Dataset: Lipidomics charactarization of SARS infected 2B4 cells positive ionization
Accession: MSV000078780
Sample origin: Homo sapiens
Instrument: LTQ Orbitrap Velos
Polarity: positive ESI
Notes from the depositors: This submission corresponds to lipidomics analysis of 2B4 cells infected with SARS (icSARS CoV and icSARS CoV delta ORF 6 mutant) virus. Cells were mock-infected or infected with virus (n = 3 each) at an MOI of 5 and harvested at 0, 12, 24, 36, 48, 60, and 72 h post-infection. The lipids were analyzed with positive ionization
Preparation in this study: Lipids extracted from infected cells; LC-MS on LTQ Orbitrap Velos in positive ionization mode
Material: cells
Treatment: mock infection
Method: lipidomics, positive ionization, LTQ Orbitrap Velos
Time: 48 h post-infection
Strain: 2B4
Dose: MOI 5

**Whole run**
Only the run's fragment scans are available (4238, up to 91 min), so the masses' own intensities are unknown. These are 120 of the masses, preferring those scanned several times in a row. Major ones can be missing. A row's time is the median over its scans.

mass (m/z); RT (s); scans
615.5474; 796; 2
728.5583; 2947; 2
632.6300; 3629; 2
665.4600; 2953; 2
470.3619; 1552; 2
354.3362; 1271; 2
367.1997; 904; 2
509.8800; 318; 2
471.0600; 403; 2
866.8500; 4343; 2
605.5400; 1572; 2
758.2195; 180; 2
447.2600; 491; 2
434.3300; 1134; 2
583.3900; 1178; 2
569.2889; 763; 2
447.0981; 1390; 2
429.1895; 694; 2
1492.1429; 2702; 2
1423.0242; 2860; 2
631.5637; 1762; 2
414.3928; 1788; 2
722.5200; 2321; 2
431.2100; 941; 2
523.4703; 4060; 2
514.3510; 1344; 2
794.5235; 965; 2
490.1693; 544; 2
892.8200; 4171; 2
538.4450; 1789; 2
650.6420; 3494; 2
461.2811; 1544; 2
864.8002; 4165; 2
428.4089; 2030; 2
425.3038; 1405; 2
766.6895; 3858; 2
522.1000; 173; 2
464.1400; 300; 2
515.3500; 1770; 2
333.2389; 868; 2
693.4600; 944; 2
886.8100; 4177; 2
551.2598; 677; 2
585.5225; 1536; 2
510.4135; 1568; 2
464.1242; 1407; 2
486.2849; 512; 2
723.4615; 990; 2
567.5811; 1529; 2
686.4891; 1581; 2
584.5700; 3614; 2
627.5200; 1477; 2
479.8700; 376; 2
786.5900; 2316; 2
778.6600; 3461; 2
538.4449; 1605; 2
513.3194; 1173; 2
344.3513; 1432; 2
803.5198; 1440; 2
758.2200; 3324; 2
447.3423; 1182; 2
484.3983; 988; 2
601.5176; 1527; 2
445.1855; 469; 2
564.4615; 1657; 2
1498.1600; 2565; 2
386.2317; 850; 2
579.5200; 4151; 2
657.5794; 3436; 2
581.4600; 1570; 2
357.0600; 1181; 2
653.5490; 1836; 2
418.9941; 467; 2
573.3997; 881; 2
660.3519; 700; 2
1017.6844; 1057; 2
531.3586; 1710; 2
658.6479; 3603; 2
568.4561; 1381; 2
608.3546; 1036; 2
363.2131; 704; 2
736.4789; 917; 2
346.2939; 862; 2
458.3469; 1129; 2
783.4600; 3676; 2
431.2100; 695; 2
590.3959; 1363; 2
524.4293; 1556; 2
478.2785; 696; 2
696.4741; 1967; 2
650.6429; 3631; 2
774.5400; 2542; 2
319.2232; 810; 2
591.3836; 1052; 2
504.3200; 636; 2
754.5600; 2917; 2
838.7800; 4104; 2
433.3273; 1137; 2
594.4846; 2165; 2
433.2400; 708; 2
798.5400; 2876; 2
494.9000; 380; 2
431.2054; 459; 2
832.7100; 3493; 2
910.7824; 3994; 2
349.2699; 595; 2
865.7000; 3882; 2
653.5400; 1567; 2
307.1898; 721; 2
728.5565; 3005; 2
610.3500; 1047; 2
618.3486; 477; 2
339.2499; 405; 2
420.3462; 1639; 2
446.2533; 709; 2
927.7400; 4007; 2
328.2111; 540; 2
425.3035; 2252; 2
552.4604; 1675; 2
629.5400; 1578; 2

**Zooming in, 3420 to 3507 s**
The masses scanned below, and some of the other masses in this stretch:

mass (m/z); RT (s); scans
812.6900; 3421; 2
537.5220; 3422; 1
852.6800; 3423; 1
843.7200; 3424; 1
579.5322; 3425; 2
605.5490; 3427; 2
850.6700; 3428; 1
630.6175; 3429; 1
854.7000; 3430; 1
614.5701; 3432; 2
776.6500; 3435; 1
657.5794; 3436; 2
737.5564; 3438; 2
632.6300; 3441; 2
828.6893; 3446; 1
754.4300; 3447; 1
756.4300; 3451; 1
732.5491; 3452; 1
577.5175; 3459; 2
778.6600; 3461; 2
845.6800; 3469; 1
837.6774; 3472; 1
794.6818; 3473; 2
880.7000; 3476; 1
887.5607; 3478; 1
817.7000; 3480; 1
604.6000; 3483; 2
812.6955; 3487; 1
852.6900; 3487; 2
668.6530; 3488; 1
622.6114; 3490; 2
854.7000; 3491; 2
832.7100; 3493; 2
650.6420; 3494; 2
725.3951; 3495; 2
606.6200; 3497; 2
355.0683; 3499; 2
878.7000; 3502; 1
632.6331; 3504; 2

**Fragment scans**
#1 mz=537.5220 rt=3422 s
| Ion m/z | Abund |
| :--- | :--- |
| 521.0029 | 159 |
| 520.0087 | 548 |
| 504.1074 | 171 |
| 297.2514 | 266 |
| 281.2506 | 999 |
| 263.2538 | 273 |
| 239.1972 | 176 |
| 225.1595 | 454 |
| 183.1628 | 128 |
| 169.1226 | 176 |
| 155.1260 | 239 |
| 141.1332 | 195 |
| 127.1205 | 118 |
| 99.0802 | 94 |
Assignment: By mass alone: 169.1226 C10H17O2+, 99.0802 C6H11O+.

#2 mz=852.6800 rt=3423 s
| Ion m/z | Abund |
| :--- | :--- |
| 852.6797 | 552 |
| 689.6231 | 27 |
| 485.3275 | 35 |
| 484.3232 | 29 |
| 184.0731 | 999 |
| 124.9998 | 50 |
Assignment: Fragment formulas: 184.0731 C5H15NO4P+, 124.9998 C2H6O4P+. [M+H]+ of PC O-42:4, C50H94NO7P (rule-based lipid annotation).

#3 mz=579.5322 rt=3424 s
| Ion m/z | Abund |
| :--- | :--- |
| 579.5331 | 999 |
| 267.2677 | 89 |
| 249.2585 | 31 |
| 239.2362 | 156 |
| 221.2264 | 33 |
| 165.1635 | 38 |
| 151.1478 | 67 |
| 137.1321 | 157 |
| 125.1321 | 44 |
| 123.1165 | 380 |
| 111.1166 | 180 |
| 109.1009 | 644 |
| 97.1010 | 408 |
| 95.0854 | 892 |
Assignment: Assigned product ions: 109.1009 C8H13+, 97.1010 C7H13+, 95.0854 C7H11+. Best ion formula, uncertain: C37H71O4+.

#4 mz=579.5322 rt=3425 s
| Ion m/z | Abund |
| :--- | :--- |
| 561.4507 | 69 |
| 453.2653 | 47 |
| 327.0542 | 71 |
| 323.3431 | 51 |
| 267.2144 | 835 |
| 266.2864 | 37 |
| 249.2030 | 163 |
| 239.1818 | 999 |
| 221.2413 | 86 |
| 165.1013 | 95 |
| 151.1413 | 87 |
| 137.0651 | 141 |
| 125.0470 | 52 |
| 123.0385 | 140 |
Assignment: The ion is C37H71O4+. This scan alone may not settle the call.

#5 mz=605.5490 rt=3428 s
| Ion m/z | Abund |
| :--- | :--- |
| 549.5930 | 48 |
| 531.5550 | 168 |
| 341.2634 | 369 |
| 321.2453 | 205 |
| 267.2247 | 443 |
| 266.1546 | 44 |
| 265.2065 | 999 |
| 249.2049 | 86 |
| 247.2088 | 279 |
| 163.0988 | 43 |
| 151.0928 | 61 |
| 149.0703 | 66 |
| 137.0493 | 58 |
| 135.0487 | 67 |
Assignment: The ion is C39H73O4+. This scan alone may not settle the call. Much of the strong signal is not assigned to this ion.

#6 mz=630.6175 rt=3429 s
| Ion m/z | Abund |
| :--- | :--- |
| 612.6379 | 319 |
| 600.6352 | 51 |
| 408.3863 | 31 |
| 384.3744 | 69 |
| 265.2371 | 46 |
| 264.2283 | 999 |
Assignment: Best ion formula, uncertain: C42H80NO2+. This scan alone may not settle the call. Much of the strong signal is not assigned to this ion.

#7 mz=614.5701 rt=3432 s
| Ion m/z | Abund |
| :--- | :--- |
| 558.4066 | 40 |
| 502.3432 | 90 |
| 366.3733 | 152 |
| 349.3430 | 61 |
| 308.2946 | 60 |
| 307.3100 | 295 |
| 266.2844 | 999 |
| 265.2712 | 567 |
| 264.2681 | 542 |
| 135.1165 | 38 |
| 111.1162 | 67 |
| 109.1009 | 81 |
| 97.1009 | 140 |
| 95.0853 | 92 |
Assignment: Best ion formula, uncertain: C37H76NO5+. This scan alone may not settle the call. Estimated probability 0.72.

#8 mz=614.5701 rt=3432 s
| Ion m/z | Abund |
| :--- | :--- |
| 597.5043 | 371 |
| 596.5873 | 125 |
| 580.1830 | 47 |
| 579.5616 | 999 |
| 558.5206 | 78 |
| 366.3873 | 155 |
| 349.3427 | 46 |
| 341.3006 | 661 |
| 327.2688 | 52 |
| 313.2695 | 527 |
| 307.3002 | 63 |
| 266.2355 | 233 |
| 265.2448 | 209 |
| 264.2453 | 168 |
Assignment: Fragment formulas: 327.2688 C23H35O+, 307.3002 C21H39O+. Best ion formula, uncertain: C37H76NO5+.

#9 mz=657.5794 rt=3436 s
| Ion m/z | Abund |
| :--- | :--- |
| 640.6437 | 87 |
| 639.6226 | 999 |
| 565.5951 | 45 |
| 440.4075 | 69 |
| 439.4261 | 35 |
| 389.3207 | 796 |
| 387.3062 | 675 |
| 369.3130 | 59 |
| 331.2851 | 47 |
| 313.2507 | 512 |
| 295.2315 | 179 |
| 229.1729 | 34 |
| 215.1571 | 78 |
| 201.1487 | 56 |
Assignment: The ion is C43H77O4+. This scan alone may not settle the call. Much of the strong signal is not assigned to this ion.

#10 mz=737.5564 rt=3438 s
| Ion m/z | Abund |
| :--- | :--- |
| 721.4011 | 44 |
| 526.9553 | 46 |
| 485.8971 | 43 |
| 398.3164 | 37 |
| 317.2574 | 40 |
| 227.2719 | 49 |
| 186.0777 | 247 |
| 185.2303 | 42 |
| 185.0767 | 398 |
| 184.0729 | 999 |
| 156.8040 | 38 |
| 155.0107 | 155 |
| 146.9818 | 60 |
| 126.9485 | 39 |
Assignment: Probably SM 37:5;O2, C42H77N2O6P, as [M+H]+. Estimated probability 0.75.

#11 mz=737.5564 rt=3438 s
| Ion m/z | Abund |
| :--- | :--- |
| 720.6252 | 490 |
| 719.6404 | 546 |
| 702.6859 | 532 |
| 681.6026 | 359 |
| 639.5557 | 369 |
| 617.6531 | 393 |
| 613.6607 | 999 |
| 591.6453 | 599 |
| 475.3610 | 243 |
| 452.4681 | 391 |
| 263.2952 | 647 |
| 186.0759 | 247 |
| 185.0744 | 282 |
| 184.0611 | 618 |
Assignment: Best ion formula, uncertain: C42H78N2O6P+. This scan alone may not settle the call. Much of the strong signal is not assigned to this ion.

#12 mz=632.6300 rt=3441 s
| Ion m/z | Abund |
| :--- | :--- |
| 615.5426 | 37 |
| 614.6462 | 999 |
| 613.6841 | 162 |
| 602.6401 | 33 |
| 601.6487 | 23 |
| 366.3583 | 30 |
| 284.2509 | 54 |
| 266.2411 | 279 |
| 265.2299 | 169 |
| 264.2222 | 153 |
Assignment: Best ion formula, uncertain: C42H82NO2+. This scan alone may not settle the call. Much of the strong signal is not assigned to this ion.

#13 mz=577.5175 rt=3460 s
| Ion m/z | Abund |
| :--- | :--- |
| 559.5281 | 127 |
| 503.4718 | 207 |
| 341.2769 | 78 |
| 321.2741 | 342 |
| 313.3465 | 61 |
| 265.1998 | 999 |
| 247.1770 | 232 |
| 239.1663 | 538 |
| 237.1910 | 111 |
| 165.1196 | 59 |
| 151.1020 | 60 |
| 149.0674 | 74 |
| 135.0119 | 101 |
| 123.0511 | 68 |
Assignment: The ion is C37H69O4+. This scan alone may not settle the call.

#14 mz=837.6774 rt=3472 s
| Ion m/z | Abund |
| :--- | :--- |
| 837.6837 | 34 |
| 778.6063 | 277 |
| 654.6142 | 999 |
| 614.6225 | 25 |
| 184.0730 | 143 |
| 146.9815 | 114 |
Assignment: Assigned product ions: 778.6063 C44H86NNaO6P+, 654.6142 C42H81NNaO2+, 146.9815 C2H5NaO4P+. Probably SM 42:1;O2, C47H95N2O6P, as [M+Na]+. Estimated probability 0.81.

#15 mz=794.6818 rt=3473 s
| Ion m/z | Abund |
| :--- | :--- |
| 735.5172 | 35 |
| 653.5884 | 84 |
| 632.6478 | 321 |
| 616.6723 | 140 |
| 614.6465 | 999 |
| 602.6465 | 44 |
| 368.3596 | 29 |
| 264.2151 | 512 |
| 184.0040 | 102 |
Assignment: The ion is C48H92NO7+. This scan alone may not settle the call.

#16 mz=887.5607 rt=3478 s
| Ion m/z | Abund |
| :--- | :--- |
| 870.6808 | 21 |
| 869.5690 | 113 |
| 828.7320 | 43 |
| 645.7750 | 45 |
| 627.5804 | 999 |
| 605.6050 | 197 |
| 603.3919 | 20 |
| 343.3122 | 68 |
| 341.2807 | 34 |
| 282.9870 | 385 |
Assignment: Probably PI 38:4, C47H83O13P, as [M+H]+. This scan alone may not settle the call. Estimated probability 0.75.

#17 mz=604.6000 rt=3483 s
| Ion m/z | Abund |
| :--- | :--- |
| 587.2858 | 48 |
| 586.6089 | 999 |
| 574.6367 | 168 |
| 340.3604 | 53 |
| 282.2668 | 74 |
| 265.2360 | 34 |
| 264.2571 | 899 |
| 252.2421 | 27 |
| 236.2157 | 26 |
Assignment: The ion is C40H78NO2+. This scan alone may not settle the call. Much of the strong signal is not assigned to this ion.

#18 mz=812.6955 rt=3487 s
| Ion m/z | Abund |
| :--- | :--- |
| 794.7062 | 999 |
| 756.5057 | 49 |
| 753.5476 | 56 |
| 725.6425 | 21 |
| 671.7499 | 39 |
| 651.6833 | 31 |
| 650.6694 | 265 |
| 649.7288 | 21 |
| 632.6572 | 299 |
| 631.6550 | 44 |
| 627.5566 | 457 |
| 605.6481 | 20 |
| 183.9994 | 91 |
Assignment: The ion is C48H94NO8+. This scan alone may not settle the call.

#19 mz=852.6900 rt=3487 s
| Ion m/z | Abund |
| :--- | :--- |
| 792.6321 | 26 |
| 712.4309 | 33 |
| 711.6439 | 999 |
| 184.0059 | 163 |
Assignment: Best ion formula, uncertain: C48H95NNaO9+. Another ion of the same compound would help confirm this.

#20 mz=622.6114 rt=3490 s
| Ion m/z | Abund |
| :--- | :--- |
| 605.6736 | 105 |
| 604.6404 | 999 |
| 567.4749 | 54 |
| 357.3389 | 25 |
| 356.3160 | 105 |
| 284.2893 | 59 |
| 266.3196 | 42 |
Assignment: Best ion formula, uncertain: C40H80NO3+.

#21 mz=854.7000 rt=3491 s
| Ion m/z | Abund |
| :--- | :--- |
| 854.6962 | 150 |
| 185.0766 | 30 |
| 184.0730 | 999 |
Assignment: Ion C50H97NO7P+, likely [M+H]+ of C50H96NO7P; structure open. Estimated probability 0.84.

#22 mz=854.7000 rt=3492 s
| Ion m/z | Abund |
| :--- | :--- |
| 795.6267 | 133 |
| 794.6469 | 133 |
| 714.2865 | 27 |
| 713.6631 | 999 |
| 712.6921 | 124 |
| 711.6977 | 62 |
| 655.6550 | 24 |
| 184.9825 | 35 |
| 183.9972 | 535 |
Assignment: Best ion formula, uncertain: C50H97NO7P+. This scan alone may not settle the call.

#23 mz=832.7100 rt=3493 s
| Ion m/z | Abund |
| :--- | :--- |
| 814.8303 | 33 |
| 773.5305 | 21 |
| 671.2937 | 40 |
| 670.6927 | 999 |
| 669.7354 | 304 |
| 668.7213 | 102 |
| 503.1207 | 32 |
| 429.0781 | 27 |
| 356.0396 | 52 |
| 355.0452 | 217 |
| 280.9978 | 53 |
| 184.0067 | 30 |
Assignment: Best ion formula, uncertain: C48H96NO9+. What was isolated is the M+2 isotope of that ion.

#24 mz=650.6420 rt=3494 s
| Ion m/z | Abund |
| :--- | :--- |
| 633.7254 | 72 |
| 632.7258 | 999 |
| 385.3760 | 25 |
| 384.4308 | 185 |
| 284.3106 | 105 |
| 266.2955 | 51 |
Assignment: The ion is C42H84NO3+. This scan alone may not settle the call.

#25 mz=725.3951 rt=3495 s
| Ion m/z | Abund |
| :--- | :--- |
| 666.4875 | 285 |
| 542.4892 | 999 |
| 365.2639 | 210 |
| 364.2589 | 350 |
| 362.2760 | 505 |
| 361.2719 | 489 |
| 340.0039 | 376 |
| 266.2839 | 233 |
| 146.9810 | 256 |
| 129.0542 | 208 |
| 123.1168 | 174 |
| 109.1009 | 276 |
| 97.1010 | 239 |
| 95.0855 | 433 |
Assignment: By mass alone: 129.0542 C6H9O3+, 123.1168 C9H15+, 109.1009 C8H13+, 97.1010 C7H13+, 95.0855 C7H11+.

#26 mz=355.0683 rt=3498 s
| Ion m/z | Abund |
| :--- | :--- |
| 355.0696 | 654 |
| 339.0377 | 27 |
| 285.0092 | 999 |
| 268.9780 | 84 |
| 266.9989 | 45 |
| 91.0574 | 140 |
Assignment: Reads as siloxane background ion. Estimated probability 0.95.

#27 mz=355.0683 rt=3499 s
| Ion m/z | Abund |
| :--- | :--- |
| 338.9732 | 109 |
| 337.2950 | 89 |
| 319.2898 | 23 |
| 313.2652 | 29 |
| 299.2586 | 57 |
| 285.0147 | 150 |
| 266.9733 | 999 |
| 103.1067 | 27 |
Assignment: Reads as siloxane background ion. This scan alone may not settle the call. Estimated probability 0.93.

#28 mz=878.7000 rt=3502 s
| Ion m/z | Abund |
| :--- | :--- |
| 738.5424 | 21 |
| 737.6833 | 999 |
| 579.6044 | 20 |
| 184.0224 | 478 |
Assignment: Best ion formula, uncertain: C52H97NO7P+. This scan alone may not settle the call.

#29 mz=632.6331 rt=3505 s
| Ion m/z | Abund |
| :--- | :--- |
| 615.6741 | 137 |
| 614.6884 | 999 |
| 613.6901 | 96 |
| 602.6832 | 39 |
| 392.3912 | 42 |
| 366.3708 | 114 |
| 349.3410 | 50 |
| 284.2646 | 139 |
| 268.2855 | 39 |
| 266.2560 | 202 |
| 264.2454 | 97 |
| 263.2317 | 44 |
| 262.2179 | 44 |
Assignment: The ion is C42H82NO2+. This scan alone may not settle the call.

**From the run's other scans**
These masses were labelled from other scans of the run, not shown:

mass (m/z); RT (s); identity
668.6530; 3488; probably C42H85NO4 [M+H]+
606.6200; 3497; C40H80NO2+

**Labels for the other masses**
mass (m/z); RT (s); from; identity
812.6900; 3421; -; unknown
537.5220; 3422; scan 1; unknown
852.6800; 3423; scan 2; PC O-42:4, C50H94NO7P [M+H]+
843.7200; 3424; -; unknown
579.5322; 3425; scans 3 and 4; tentatively C37H71O4+
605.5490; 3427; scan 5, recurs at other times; probably C39H73O4+ (the spectrum may be mixed) (perhaps background, or a peak's tail)
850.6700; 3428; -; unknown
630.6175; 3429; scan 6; tentatively C42H80NO2+ (the spectrum may be mixed)
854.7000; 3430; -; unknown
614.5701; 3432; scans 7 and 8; tentatively C37H76NO5+
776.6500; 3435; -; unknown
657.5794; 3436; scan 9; probably C43H77O4+ (the spectrum may be mixed)
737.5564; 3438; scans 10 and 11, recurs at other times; likely SM 37:5;O2, C42H77N2O6P [M+H]+ (perhaps background, or a peak's tail)
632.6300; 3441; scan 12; tentatively C42H82NO2+ (the spectrum may be mixed)
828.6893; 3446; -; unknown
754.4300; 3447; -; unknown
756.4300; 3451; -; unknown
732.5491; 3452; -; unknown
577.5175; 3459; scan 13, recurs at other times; probably C37H69O4+ (perhaps background, or a peak's tail)
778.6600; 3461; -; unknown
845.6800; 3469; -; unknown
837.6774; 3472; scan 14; likely SM 42:1;O2, C47H95N2O6P [M+Na]+
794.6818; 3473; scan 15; probably C48H92NO7+
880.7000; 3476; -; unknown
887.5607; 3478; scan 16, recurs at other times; likely PI 38:4, C47H83O13P [M+H]+ (perhaps background, or a peak's tail)
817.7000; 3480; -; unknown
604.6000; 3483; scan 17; probably C40H78NO2+ (the spectrum may be mixed)
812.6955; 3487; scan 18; probably C48H94NO8+
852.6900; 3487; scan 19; tentatively C48H95NNaO9+
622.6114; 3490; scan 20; tentatively C40H80NO3+
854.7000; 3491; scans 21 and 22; probably C50H96NO7P [M+H]+
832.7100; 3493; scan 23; perhaps an isotope peak of C48H96NO9+
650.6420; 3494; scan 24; probably C42H84NO3+
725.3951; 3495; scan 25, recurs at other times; unknown (perhaps background, or a peak's tail)
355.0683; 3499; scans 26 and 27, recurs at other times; probably a siloxane background ion (perhaps background, or a peak's tail)
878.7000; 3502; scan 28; tentatively C52H97NO7P+
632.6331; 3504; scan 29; probably C42H82NO2+